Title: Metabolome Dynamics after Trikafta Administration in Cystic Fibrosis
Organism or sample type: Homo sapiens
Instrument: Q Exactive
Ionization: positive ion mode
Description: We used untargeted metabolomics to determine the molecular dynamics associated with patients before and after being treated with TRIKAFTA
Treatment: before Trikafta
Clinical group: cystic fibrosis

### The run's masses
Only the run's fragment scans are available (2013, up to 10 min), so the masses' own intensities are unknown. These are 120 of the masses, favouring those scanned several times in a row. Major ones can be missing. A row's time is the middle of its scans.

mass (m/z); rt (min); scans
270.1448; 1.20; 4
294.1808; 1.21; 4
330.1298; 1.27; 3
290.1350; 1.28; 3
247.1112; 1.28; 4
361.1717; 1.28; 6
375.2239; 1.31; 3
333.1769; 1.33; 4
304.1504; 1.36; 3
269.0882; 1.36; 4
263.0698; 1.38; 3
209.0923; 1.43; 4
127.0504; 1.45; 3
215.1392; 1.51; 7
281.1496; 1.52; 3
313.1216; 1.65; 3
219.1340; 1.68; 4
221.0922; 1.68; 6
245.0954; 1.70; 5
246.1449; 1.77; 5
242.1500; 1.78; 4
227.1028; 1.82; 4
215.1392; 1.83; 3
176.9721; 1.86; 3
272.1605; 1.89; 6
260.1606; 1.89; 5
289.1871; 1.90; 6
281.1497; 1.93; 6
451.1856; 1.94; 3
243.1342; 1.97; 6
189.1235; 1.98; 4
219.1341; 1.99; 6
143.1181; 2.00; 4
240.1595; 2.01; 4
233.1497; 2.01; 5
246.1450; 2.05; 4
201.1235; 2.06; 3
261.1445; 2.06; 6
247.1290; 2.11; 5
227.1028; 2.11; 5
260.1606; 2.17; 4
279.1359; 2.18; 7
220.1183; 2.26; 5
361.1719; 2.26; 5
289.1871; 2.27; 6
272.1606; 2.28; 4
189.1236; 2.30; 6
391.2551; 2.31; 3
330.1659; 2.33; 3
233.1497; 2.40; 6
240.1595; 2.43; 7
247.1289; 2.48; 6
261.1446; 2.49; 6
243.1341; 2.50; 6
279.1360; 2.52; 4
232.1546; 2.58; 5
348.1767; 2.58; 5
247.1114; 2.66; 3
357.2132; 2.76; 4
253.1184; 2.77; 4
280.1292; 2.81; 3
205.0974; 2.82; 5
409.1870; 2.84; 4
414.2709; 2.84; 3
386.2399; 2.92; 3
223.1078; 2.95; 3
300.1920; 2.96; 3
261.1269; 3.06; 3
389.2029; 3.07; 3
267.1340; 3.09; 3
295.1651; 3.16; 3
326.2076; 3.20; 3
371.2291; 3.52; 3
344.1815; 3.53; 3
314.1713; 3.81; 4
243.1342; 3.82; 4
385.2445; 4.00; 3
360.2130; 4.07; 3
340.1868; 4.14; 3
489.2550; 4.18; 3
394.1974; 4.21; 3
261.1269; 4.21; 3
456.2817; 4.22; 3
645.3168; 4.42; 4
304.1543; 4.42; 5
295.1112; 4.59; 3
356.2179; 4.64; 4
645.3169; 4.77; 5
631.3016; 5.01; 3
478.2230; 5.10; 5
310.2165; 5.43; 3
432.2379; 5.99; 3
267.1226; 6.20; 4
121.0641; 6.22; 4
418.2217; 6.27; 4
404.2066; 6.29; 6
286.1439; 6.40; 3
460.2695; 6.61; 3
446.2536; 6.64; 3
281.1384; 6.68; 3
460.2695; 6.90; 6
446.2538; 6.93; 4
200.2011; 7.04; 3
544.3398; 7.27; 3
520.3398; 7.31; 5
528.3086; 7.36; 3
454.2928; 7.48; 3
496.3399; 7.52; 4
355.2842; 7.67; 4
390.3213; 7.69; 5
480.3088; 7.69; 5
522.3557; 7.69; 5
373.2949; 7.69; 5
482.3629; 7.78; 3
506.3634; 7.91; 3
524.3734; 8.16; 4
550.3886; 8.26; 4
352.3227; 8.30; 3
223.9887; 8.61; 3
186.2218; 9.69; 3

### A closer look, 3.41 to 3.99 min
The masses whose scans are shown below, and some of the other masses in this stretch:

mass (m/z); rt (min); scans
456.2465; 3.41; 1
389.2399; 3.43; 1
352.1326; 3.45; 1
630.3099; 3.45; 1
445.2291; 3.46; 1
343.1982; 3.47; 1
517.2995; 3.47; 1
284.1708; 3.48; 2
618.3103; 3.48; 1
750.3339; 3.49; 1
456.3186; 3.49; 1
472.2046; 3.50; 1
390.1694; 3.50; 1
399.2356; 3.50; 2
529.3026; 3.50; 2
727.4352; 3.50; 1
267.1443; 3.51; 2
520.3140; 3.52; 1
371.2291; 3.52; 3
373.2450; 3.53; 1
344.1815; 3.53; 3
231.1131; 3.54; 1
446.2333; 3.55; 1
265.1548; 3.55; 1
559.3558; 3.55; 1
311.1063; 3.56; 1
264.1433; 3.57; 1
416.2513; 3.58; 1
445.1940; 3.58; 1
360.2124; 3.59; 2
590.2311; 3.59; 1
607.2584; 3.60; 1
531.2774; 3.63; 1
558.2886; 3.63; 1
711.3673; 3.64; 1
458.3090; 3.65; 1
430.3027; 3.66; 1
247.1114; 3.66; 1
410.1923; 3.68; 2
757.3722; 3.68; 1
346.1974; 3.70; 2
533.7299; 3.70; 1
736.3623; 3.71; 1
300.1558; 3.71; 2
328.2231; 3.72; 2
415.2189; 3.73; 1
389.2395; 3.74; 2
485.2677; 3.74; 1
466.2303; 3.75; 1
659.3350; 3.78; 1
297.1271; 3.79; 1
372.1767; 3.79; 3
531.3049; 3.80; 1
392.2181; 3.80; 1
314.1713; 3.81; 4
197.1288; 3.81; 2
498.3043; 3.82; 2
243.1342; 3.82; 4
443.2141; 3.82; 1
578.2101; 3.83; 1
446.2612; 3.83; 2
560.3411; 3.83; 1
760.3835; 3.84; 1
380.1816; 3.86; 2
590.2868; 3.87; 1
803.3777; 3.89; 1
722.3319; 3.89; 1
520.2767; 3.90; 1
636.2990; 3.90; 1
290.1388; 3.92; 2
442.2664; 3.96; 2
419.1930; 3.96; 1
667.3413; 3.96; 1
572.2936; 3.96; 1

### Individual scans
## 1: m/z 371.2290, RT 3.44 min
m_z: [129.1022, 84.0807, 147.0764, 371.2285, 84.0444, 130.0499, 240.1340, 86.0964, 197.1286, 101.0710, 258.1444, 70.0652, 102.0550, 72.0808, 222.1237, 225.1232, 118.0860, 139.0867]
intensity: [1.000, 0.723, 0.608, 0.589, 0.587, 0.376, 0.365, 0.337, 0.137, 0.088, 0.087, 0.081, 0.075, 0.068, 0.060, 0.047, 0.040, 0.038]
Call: Ion formula C17H31N4O5+; adduct and structure open. (p = 0.97).
Annotated peaks: 371.2285 C17H31N4O5+ (precursor); 258.1444 C11H20N3O4+; 240.1340 C11H18N3O3+; 225.1232 C11H17N2O3+; 222.1237 C11H16N3O2+; 197.1286 C10H17N2O2+; 147.0764 C5H11N2O3+; 130.0499 C5H8NO3+; 129.1022 C6H13N2O+; 102.0550 C4H8NO2+; 101.0710 C4H9N2O+; 86.0964 C5H12N+; 84.0807 C5H10N+; 84.0444 C4H6NO+; 72.0808 C4H10N+; 70.0652 C4H8N+

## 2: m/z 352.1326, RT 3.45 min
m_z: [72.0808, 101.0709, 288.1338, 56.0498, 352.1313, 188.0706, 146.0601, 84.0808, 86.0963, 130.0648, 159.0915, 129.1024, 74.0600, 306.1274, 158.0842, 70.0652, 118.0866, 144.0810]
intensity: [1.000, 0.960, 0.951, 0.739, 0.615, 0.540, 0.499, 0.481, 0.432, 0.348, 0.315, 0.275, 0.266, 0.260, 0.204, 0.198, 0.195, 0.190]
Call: Ion C16H22N3O4S+, likely [M+H]+ of C16H21N3O4S; structure open. (p = 0.99).
Structure candidates for C16H21N3O4S [M+H]+, most likely first: 0.23 CS(=O)CCC(N)C(=O)NC(Cc1c[nH]c2ccccc12)C(=O)O (in silico); 0.77 something else
Annotated peaks: 352.1313 C16H22N3O4S+ (precursor); 306.1274 C15H20N3O2S+; 288.1338 C15H18N3O3+; 188.0706 C11H10NO2+; 159.0915 C10H11N2+; 158.0842 C10H10N2+•; 146.0601 C9H8NO+; 144.0810 C10H10N+; 130.0648 C9H8N+; 129.1024 C6H13N2O+; 118.0866 C5H12NO2+; 101.0709 C4H9N2O+; 86.0963 C5H12N+; 84.0808 C5H10N+; 74.0600 C3H8NO+; 72.0808 C4H10N+; 70.0652 C4H8N+; 56.0498 C3H6N+

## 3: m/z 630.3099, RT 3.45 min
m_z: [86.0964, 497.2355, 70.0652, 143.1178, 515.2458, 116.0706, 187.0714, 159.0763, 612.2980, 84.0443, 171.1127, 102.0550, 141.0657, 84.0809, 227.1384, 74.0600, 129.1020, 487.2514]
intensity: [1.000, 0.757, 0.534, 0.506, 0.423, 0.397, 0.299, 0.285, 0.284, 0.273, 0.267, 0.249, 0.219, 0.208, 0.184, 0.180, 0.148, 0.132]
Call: Ion C26H44N7O11+, likely [M+H]+ of C26H43N7O11; structure open. (p = 0.94).
Annotated peaks: 612.2980 C26H42N7O10+; 515.2458 C21H35N6O9+; 497.2355 C21H33N6O8+; 487.2514 C20H35N6O8+; 227.1384 C11H19N2O3+; 187.0714 C7H11N2O4+; 171.1127 C8H15N2O2+; 159.0763 C6H11N2O3+; 143.1178 C7H15N2O+; 141.0657 C6H9N2O2+; 129.1020 C6H13N2O+; 116.0706 C5H10NO2+; 102.0550 C4H8NO2+; 86.0964 C5H12N+; 84.0809 C5H10N+; 84.0443 C4H6NO+; 74.0600 C3H8NO+; 70.0652 C4H8N+

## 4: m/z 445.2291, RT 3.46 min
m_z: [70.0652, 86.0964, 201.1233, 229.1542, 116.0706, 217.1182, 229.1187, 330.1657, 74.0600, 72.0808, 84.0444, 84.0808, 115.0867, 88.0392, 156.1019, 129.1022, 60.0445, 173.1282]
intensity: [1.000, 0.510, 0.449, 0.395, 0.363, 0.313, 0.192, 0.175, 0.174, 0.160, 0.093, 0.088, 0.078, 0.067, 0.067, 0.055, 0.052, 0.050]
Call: Ion C19H33N4O8+, likely [M+H]+ of C19H32N4O8; structure open. (p = 0.92).
Annotated peaks: 330.1657 C14H24N3O6+; 229.1542 C11H21N2O3+; 229.1187 C10H17N2O4+; 217.1182 C9H17N2O4+; 201.1233 C9H17N2O3+; 173.1282 C8H17N2O2+; 156.1019 C8H14NO2+; 129.1022 C6H13N2O+; 116.0706 C5H10NO2+; 115.0867 C5H11N2O+; 88.0392 C3H6NO2+; 86.0964 C5H12N+; 84.0808 C5H10N+; 84.0444 C4H6NO+; 74.0600 C3H8NO+; 72.0808 C4H10N+; 70.0652 C4H8N+; 60.0445 C2H6NO+

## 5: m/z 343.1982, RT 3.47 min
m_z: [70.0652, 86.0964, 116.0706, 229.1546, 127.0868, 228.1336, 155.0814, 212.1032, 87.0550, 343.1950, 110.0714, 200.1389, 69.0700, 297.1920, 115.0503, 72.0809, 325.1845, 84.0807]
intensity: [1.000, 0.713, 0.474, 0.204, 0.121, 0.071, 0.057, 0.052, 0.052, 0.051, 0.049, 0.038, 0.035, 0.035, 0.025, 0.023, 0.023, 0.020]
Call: Ion C15H27N4O5+, likely [M+H]+ of C15H26N4O5; structure open. (p = 0.97).
Structure candidates for C15H26N4O5 [M+H]+, most likely first: 0.12 Asn-Ile-Pro, CCC(C)C(NC(=O)C(N)CC(N)=O)C(=O)N1CCCC1C(=O)O; 0.05 Asn-Leu-Pro, CC(C)CC(NC(=O)C(N)CC(N)=O)C(=O)N1CCCC1C(=O)O; 0.83 something else
Annotated peaks: 343.1950 C15H27N4O5+ (precursor); 229.1546 C11H21N2O3+; 228.1336 C10H18N3O3+; 212.1032 C9H14N3O3+; 155.0814 C7H11N2O2+; 127.0868 C6H11N2O+; 116.0706 C5H10NO2+; 110.0714 C5H8N3+; 87.0550 C3H7N2O+; 86.0964 C5H12N+; 70.0652 C4H8N+

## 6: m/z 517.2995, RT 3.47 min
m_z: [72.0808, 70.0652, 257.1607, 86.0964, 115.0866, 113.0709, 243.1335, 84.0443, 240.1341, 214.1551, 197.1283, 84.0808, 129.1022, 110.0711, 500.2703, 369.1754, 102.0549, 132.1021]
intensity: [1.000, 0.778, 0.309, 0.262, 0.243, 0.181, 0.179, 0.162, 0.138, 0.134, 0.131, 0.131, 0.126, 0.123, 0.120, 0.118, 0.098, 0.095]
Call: Low-mass fragments fit 132.1021 C6H14NO2+, 129.1022 C6H13N2O+, 115.0866 C5H11N2O+, 113.0709 C5H9N2O+, 110.0711 C5H8N3+, 102.0549 C4H8NO2+, 86.0964 C5H12N+, 84.0808 C5H10N+, 84.0443 C4H6NO+, 72.0808 C4H10N+, 70.0652 C4H8N+.

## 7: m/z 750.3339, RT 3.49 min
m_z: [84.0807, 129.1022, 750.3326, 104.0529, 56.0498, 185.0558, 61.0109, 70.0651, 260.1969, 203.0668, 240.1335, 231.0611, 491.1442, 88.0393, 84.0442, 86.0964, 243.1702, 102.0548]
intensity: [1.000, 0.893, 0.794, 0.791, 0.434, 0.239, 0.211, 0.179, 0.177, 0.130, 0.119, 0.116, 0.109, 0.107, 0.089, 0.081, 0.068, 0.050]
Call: Ion C30H52N7O13S+, likely [M+H]+ of C30H51N7O13S; structure open. (p = 0.97). Likely class: Polypeptides.
Annotated peaks: 750.3326 C30H52N7O13S+ (precursor); 491.1442 C18H27N4O10S+; 260.1969 C12H26N3O3+; 243.1702 C12H23N2O3+; 240.1335 C11H18N3O3+; 231.0611 C8H11N2O6+; 185.0558 C7H9N2O4+; 129.1022 C6H13N2O+; 104.0529 C4H10NS+; 102.0548 C4H8NO2+; 88.0393 C3H6NO2+; 86.0964 C5H12N+; 84.0807 C5H10N+; 84.0442 C4H6NO+; 70.0651 C4H8N+; 61.0109 C2H5S+; 56.0498 C3H6N+

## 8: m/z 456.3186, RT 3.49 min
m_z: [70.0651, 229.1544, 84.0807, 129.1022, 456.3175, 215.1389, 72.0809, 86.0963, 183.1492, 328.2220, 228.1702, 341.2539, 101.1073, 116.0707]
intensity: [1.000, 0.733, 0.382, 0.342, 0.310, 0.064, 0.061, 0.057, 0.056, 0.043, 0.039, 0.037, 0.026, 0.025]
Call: Ion C22H42N5O5+, likely [M+H]+ of C22H41N5O5; structure open. (p = 0.98).
Structure candidates for C22H41N5O5 [M+H]+, most likely first: 0.07 CC(C)CC(NC(=O)C1CCCN1C(=O)C(NC(=O)C(N)CCCCN)C(C)C)C(=O)O (in silico); 0.05 CCC(C)C(NC(=O)C1CCCN1C(=O)C(NC(=O)C(N)CCCCN)C(C)C)C(=O)O (in silico); 0.88 something else
Annotated peaks: 456.3175 C22H42N5O5+ (precursor); 328.2220 C16H30N3O4+; 229.1544 C11H21N2O3+; 215.1389 C10H19N2O3+; 183.1492 C10H19N2O+; 129.1022 C6H13N2O+; 86.0963 C5H12N+; 84.0807 C5H10N+; 72.0809 C4H10N+; 70.0651 C4H8N+

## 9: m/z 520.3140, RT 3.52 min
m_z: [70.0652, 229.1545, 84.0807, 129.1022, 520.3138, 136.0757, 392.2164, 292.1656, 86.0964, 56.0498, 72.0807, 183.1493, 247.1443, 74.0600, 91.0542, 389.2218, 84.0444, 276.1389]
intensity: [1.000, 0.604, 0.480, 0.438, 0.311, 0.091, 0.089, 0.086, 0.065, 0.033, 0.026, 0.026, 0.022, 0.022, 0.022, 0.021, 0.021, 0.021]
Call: Ion C26H42N5O6+, likely [M+H]+ of C26H41N5O6; structure open. (p = 1.00).
Structure candidates for C26H41N5O6 [M+H]+, most likely first: 0.11 CCC(C)C(NC(=O)C1CCCN1C(=O)C(Cc1ccc(O)cc1)NC(=O)C(N)CCCCN)C(=O)O (in silico); 0.09 CC(C)CC(NC(=O)C1CCCN1C(=O)C(Cc1ccc(O)cc1)NC(=O)C(N)CCCCN)C(=O)O (in silico); 0.80 something else
Annotated peaks: 520.3138 C26H42N5O6+ (precursor); 392.2164 C20H30N3O5+; 292.1656 C15H22N3O3+; 229.1545 C11H21N2O3+; 136.0757 C8H10NO+; 129.1022 C6H13N2O+; 86.0964 C5H12N+; 84.0807 C5H10N+; 70.0652 C4H8N+

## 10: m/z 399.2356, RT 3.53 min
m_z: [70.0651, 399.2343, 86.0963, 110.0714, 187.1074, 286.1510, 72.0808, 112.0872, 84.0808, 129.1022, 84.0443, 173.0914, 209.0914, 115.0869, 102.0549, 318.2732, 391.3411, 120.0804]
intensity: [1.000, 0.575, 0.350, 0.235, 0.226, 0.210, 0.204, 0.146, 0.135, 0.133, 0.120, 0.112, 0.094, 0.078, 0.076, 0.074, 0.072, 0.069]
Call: Best ion formula, uncertain: C17H31N6O5+. (p = 0.70).
Annotated peaks: 399.2343 C17H31N6O5+ (precursor); 286.1510 C11H20N5O4+; 209.0914 C10H13N2O3+; 187.1074 C8H15N2O3+; 173.0914 C7H13N2O3+; 129.1022 C6H13N2O+; 120.0804 C8H10N+; 115.0869 C5H11N2O+; 112.0872 C5H10N3+; 110.0714 C5H8N3+; 102.0549 C4H8NO2+; 86.0963 C5H12N+; 84.0808 C5H10N+; 84.0443 C4H6NO+; 72.0808 C4H10N+; 70.0651 C4H8N+

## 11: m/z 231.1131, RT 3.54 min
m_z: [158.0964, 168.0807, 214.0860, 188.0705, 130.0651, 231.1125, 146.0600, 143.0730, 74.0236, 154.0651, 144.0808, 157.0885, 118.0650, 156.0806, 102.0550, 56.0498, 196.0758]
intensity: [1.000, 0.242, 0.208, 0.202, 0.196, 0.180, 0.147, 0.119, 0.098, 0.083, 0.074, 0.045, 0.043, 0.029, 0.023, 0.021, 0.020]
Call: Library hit: Tetrahydroharman-3-carboxylic acid; C13H14N2O2; [M+H]+; CC1NC(C(=O)O)Cc2c1[nH]c1ccccc21.
Annotated peaks: 231.1125 C13H15N2O2+ (precursor); 214.0860 C13H12NO2+; 196.0758 C13H10NO+; 188.0705 C11H10NO2+; 168.0807 C12H10N+; 158.0964 C11H12N+; 156.0806 C11H10N+; 154.0651 C11H8N+; 146.0600 C9H8NO+; 144.0808 C10H10N+; 143.0730 C10H9N+•; 130.0651 C9H8N+ indolylmethyl (quinolinium); 118.0650 C8H8N+; 102.0550 C4H8NO2+; 74.0236 C2H4NO2+; 56.0498 C3H6N+

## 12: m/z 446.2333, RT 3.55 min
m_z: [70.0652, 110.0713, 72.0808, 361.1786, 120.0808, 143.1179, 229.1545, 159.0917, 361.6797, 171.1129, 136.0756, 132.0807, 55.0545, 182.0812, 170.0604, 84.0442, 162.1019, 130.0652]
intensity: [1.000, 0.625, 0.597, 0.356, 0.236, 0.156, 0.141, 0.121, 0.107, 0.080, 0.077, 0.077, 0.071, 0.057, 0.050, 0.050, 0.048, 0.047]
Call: Low-mass fragments fit 171.1129 C8H15N2O2+, 159.0917 C10H11N2+, 143.1179 C7H15N2O+, 136.0756 C8H10NO+, 132.0807 C9H10N+, 120.0808 C8H10N+, 110.0713 C5H8N3+, 72.0808 C4H10N+, 70.0652 C4H8N+, 55.0545 C4H7+.

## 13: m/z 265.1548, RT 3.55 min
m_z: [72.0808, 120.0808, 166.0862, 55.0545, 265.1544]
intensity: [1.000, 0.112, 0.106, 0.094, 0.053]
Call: Ion formula C14H21N2O3+; adduct and structure open. (p = 1.00).
Annotated peaks: 265.1544 C14H21N2O3+ (precursor); 166.0862 C9H12NO2+; 120.0808 C8H10N+; 72.0808 C4H10N+; 55.0545 C4H7+

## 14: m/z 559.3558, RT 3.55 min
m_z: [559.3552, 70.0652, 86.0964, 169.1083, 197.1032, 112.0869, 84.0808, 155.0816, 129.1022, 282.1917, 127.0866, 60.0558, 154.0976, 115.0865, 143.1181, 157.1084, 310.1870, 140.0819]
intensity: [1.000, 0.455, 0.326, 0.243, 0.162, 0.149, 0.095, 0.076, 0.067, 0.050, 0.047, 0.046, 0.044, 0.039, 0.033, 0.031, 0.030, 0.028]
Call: Ion C24H47N8O7+, likely [M+H]+ of C24H46N8O7; structure open. (p = 0.96).
Structure candidates for C24H46N8O7 [M+H]+, most likely first: 0.06 CC(C)CC(NC(=O)CNC(=O)C(N)CCCNC(=N)N)C(=O)NC(CC(C)C)C(=O)NC(C(=O)O)C(C)O (in silico); 0.04 CCC(C)C(NC(=O)CNC(=O)C(N)CCCNC(=N)N)C(=O)NC(C(=O)NC(C(=O)O)C(C)O)C(C)CC (in silico); 0.90 something else
Annotated peaks: 559.3552 C24H47N8O7+ (precursor); 197.1032 C8H13N4O2+; 169.1083 C7H13N4O+; 157.1084 C6H13N4O+; 155.0816 C7H11N2O2+; 154.0976 C7H12N3O+; 143.1181 C7H15N2O+; 140.0819 C6H10N3O+; 129.1022 C6H13N2O+; 127.0866 C6H11N2O+; 115.0865 C5H11N2O+; 112.0869 C5H10N3+; 86.0964 C5H12N+; 84.0808 C5H10N+; 70.0652 C4H8N+

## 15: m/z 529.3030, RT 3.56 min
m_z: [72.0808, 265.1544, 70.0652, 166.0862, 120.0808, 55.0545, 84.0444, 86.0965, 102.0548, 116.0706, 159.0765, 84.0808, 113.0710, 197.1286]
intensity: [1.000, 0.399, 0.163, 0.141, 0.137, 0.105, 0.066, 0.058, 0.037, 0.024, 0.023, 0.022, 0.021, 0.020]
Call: Ion formula C28H41N4O6+; adduct and structure open. (p = 0.95).
Annotated peaks: 265.1544 C14H21N2O3+; 166.0862 C9H12NO2+; 120.0808 C8H10N+; 86.0965 C5H12N+; 84.0444 C4H6NO+; 72.0808 C4H10N+; 70.0652 C4H8N+; 55.0545 C4H7+

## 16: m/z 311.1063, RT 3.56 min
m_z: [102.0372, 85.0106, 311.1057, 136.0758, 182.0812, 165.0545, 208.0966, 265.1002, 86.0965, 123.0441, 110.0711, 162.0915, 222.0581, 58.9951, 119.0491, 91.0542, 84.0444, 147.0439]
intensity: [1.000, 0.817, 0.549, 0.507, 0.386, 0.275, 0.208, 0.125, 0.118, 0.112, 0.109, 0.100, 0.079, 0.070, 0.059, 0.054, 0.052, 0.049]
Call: Ion C14H19N2O4S+, likely [M+H]+ of C14H18N2O4S; structure open. (p = 0.93). Likely class: Carboxylic acids and derivatives.
Annotated peaks: 311.1057 C14H19N2O4S+ (precursor); 265.1002 C13H17N2O2S+; 222.0581 C11H12NO2S+; 208.0966 C11H14NO3+; 182.0812 C9H12NO3+; 165.0545 C9H9O3+; 162.0915 C10H12NO+; 147.0439 C9H7O2+; 136.0758 C8H10NO+; 123.0441 C7H7O2+; 119.0491 C8H7O+; 102.0372 C4H8NS+; 91.0542 C7H7+; 86.0965 C5H12N+; 85.0106 C4H5S+; 84.0444 C4H6NO+; 58.9951 C2H3S+

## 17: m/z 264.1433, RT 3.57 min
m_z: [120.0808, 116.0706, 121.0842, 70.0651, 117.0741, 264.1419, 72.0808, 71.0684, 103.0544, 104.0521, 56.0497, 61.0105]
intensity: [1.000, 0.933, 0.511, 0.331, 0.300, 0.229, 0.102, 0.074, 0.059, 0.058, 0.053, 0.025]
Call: Low-mass fragments fit 120.0808 C8H10N+, 116.0706 C5H10NO2+, 103.0544 C8H7+, 72.0808 C4H10N+, 70.0651 C4H8N+, 56.0497 C3H6N+.

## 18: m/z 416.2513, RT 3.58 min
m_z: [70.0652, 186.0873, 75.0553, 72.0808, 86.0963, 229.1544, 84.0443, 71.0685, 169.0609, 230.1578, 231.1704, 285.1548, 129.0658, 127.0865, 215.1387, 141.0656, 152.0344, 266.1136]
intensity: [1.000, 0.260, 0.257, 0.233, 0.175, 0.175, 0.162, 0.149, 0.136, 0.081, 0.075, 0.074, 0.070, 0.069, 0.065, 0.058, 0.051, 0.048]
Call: Ion C18H34N5O6+, likely [M+H]+ of C18H33N5O6; structure open. (p = 0.91).
Annotated peaks: 285.1548 C12H21N4O4+; 231.1704 C11H23N2O3+; 229.1544 C11H21N2O3+; 215.1387 C10H19N2O3+; 186.0873 C7H12N3O3+; 169.0609 C7H9N2O3+; 152.0344 C7H6NO3+; 141.0656 C6H9N2O2+; 129.0658 C5H9N2O2+; 127.0865 C6H11N2O+; 86.0963 C5H12N+; 84.0443 C4H6NO+; 75.0553 C2H7N2O+; 72.0808 C4H10N+; 70.0652 C4H8N+

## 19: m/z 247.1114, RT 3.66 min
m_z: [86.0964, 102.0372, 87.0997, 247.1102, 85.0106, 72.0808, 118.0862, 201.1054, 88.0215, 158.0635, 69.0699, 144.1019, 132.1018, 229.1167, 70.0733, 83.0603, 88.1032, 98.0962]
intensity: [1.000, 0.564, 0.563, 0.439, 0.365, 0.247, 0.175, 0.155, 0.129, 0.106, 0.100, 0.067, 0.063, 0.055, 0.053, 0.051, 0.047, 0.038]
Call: Ion C10H19N2O3S+, likely [M+H]+ of C10H18N2O3S; structure open. (p = 0.79).
Annotated peaks: 247.1102 C10H19N2O3S+ (precursor); 201.1054 C9H17N2OS+; 158.0635 C7H12NOS+; 144.1019 C7H14NO2+; 132.1018 C6H14NO2+; 118.0862 C5H12NO2+; 102.0372 C4H8NS+; 88.0215 C3H6NS+; 86.0964 C5H12N+; 85.0106 C4H5S+; 83.0603 C4H7N2+; 72.0808 C4H10N+; 69.0699 C5H9+

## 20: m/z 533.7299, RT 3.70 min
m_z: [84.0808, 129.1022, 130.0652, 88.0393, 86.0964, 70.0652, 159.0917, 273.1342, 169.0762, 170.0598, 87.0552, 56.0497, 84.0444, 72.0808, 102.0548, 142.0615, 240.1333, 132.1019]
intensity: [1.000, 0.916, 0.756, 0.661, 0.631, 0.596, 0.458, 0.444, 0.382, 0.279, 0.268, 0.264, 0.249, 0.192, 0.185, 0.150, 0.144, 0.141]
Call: Low-mass fragments fit 159.0917 C10H11N2+, 132.1019 C6H14NO2+, 130.0652 C9H8N+, 129.1022 C6H13N2O+, 102.0548 C4H8NO2+, 88.0393 C3H6NO2+, 87.0552 C3H7N2O+, 86.0964 C5H12N+, 84.0808 C5H10N+, 84.0444 C4H6NO+, 72.0808 C4H10N+, 70.0652 C4H8N+, 56.0497 C3H6N+.

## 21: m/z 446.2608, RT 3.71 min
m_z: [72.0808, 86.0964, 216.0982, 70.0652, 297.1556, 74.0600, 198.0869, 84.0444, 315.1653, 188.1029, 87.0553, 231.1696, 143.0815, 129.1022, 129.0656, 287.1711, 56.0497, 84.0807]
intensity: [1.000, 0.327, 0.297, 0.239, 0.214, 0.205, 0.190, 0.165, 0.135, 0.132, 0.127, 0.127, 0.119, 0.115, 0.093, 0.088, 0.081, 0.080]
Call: Best ion formula, uncertain: C19H36N5O7+. (p = 0.84).
Annotated peaks: 315.1653 C13H23N4O5+; 297.1556 C13H21N4O4+; 287.1711 C12H23N4O4+; 231.1696 C11H23N2O3+; 216.0982 C8H14N3O4+; 198.0869 C8H12N3O3+; 188.1029 C7H14N3O3+; 143.0815 C6H11N2O2+; 129.1022 C6H13N2O+; 129.0656 C5H9N2O2+; 87.0553 C3H7N2O+; 86.0964 C5H12N+; 84.0807 C5H10N+; 84.0444 C4H6NO+; 74.0600 C3H8NO+; 72.0808 C4H10N+; 70.0652 C4H8N+; 56.0497 C3H6N+

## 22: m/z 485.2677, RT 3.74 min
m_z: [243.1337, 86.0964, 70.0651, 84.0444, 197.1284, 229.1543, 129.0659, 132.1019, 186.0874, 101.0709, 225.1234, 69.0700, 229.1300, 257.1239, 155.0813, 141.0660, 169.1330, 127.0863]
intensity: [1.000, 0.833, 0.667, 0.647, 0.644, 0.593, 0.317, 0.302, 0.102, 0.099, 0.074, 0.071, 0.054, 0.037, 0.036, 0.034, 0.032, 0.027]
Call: Tentative formulas, best first: C24H41N2O6S+ 0.32. Low-mass fragments fit 132.1019 C6H14NO2+, 129.0659 C5H9N2O2+, 101.0709 C4H9N2O+, 86.0964 C5H12N+, 84.0444 C4H6NO+, 70.0651 C4H8N+, 69.0700 C5H9+.

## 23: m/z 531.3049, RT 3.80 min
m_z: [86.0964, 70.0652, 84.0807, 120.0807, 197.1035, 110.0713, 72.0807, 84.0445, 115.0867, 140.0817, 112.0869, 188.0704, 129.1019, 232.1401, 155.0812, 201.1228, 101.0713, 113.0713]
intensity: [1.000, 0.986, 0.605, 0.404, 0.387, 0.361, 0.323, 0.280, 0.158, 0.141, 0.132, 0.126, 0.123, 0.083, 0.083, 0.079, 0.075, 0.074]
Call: Low-mass fragments fit 155.0812 C7H11N2O2+, 140.0817 C6H10N3O+, 129.1019 C6H13N2O+, 120.0807 C8H10N+, 115.0867 C5H11N2O+, 113.0713 C5H9N2O+, 112.0869 C5H10N3+, 110.0713 C5H8N3+, 101.0713 C4H9N2O+, 86.0964 C5H12N+, 84.0807 C5H10N+, 84.0445 C4H6NO+, 72.0807 C4H10N+, 70.0652 C4H8N+.

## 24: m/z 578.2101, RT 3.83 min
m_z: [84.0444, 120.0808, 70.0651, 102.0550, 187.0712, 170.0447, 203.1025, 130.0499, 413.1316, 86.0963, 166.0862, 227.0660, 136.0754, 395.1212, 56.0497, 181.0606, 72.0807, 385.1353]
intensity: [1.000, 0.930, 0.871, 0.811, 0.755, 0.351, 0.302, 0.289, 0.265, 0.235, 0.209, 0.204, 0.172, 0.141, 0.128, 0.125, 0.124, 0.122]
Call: Low-mass fragments fit 170.0447 C7H8NO4+, 136.0754 C8H10NO+, 130.0499 C5H8NO3+, 120.0808 C8H10N+, 102.0550 C4H8NO2+, 86.0963 C5H12N+, 84.0444 C4H6NO+, 72.0807 C4H10N+, 70.0651 C4H8N+, 56.0497 C3H6N+.

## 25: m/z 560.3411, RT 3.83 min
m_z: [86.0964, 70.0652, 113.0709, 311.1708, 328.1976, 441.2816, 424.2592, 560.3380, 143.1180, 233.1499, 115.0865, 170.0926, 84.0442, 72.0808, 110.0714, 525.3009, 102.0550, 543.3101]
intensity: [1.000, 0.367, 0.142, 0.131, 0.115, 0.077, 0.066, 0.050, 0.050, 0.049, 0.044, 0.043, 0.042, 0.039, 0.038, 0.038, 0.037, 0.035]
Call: Low-mass fragments fit 113.0709 C5H9N2O+, 86.0964 C5H12N+, 70.0652 C4H8N+.

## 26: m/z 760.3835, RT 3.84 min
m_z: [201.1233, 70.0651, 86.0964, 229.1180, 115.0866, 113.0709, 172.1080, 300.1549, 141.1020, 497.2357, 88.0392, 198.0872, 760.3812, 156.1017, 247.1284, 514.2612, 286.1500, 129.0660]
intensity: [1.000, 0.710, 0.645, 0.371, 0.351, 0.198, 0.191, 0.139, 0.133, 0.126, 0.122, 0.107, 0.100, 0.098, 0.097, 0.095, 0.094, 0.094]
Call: Low-mass fragments fit 172.1080 C7H14N3O2+, 156.1017 C8H14NO2+, 141.1020 C7H13N2O+, 129.0660 C5H9N2O2+, 115.0866 C5H11N2O+, 113.0709 C5H9N2O+, 88.0392 C3H6NO2+, 86.0964 C5H12N+, 70.0651 C4H8N+.

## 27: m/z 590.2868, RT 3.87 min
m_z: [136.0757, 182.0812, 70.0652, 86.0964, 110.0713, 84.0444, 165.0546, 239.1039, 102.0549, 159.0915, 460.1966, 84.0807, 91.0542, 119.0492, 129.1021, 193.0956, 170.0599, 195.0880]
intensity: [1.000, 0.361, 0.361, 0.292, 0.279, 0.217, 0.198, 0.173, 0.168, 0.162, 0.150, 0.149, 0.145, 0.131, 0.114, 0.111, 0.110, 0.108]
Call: Low-mass fragments fit 159.0915 C10H11N2+, 136.0757 C8H10NO+, 129.1021 C6H13N2O+, 110.0713 C5H8N3+, 102.0549 C4H8NO2+, 91.0542 C7H7+, 86.0964 C5H12N+, 84.0807 C5H10N+, 84.0444 C4H6NO+, 70.0652 C4H8N+.

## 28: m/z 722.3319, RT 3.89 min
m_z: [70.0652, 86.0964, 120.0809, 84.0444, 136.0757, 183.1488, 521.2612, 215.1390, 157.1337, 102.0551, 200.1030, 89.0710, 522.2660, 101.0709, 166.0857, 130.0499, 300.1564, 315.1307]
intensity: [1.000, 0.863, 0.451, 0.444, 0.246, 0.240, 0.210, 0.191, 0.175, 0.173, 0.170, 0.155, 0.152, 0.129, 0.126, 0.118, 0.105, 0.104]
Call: Ion C32H48N7O12+, likely [M+H]+ of C32H47N7O12; structure open. (p = 0.80).
Annotated peaks: 521.2612 C25H37N4O8+; 315.1307 C12H19N4O6+; 215.1390 C10H19N2O3+; 200.1030 C8H14N3O3+; 183.1488 C10H19N2O+; 166.0857 C9H12NO2+; 157.1337 C8H17N2O+; 136.0757 C8H10NO+; 130.0499 C5H8NO3+; 120.0809 C8H10N+; 102.0551 C4H8NO2+; 101.0709 C4H9N2O+; 89.0710 C3H9N2O+; 86.0964 C5H12N+; 84.0444 C4H6NO+; 70.0652 C4H8N+

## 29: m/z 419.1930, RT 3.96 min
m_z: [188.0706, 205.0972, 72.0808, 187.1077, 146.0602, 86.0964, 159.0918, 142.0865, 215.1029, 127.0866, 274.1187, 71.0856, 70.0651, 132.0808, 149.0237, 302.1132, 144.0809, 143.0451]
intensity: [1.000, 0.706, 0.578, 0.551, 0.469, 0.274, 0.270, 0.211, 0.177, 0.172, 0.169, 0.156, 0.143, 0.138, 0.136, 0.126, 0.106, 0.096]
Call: [M+H]+ of C20H26N4O6; a weak lead is CC(C)C(NC(=O)C(N)CC(=O)O)C(=O)NC(Cc1c[nH]c2ccccc12)C(=O)O or something close to it. (p = 0.69). Likely class: Polypeptides.
Annotated peaks: 302.1132 C15H16N3O4+; 274.1187 C14H16N3O3+; 215.1029 C9H15N2O4+; 205.0972 C11H13N2O2+; 188.0706 C11H10NO2+; 187.1077 C8H15N2O3+; 159.0918 C10H11N2+; 149.0237 C8H5O3+; 146.0602 C9H8NO+; 144.0809 C10H10N+; 143.0451 C5H7N2O3+; 142.0865 C7H12NO2+; 132.0808 C9H10N+; 127.0866 C6H11N2O+; 86.0964 C5H12N+; 72.0808 C4H10N+; 71.0856 C5H11+; 70.0651 C4H8N+

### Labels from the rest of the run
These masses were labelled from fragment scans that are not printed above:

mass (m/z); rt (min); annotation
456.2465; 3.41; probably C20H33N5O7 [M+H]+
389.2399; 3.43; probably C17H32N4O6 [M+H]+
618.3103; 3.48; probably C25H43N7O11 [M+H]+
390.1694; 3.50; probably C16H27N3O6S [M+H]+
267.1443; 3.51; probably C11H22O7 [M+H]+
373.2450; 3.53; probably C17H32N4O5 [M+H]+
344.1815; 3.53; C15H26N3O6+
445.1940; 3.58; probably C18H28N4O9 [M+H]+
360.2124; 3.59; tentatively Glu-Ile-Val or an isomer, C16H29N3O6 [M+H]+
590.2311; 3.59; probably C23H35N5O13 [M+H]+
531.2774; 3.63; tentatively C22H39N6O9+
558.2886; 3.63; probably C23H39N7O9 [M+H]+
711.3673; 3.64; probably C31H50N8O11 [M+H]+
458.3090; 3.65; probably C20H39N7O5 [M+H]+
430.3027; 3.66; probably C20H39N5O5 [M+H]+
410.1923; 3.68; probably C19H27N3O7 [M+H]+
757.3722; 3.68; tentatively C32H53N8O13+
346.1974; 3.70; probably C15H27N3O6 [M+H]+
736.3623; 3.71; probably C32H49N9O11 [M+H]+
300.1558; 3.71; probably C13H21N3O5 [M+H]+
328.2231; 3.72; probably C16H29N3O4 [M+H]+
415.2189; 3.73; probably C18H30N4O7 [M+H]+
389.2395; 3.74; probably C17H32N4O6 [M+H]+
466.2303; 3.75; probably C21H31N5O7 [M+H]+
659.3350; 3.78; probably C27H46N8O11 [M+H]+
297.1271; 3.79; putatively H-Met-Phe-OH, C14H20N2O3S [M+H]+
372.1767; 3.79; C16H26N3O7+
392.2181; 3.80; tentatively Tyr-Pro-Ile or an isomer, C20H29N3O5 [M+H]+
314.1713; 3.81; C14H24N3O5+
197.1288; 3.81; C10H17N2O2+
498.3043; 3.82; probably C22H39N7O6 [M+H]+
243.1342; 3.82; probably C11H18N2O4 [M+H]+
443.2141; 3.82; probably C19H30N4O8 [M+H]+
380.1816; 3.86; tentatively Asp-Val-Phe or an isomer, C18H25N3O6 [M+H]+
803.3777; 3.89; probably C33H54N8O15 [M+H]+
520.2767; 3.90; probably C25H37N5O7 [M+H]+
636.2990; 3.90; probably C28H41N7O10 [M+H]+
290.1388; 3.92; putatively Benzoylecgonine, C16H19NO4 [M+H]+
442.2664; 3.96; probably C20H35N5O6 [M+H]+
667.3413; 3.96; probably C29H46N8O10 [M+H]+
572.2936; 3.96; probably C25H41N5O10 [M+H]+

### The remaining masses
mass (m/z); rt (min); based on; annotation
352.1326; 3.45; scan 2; probably C16H21N3O4S [M+H]+
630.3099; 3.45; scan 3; probably C26H43N7O11 [M+H]+
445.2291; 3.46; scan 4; probably C19H32N4O8 [M+H]+
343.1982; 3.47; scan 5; probably C15H26N4O5 [M+H]+
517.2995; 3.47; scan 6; not assigned
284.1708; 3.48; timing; probably [M+NH4]+ of the molecule that gives 267.1443 (C11H22O7)
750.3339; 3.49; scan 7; probably C30H51N7O13S [M+H]+
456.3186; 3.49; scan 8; probably C22H41N5O5 [M+H]+
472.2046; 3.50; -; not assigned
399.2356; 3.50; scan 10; tentatively C17H31N6O5+
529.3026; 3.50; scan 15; C28H41N4O6+
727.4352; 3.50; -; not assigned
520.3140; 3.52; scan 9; probably C26H41N5O6 [M+H]+
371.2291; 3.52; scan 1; C17H31N4O5+
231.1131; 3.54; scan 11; putatively Tetrahydroharman-3-carboxylic acid, C13H14N2O2 [M+H]+
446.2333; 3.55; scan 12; not assigned
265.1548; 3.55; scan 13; C14H21N2O3+
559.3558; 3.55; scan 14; probably C24H46N8O7 [M+H]+
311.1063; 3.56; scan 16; probably C14H18N2O4S [M+H]+
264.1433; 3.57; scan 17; not assigned
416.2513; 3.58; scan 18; probably C18H33N5O6 [M+H]+
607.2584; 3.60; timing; probably [M+NH4]+ of the molecule that gives 590.2311 (C23H35N5O13)
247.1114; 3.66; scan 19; probably C10H18N2O3S [M+H]+
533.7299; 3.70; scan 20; not assigned
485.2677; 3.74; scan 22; not assigned
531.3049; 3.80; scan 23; not assigned
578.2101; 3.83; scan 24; not assigned
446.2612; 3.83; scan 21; tentatively C19H36N5O7+
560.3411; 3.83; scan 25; not assigned
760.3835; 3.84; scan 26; not assigned
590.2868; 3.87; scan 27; not assigned
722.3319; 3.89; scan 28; probably C32H47N7O12 [M+H]+
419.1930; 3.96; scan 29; tentatively CC(C)C(NC(=O)C(N)CC(=O)O)C(=O)NC(Cc1c[nH]c2ccccc12)C(=O)O or an isomer, C20H26N4O6 [M+H]+

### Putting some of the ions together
- At 3.51 min, 2 masses probably come from one molecule, C11H22O7: 267.1443 [M+H]+ and 284.1708 [M+NH4]+.
- At 3.59 min, 2 masses probably come from one molecule, C23H35N5O13: 590.2311 [M+H]+ and 607.2584 [M+NH4]+.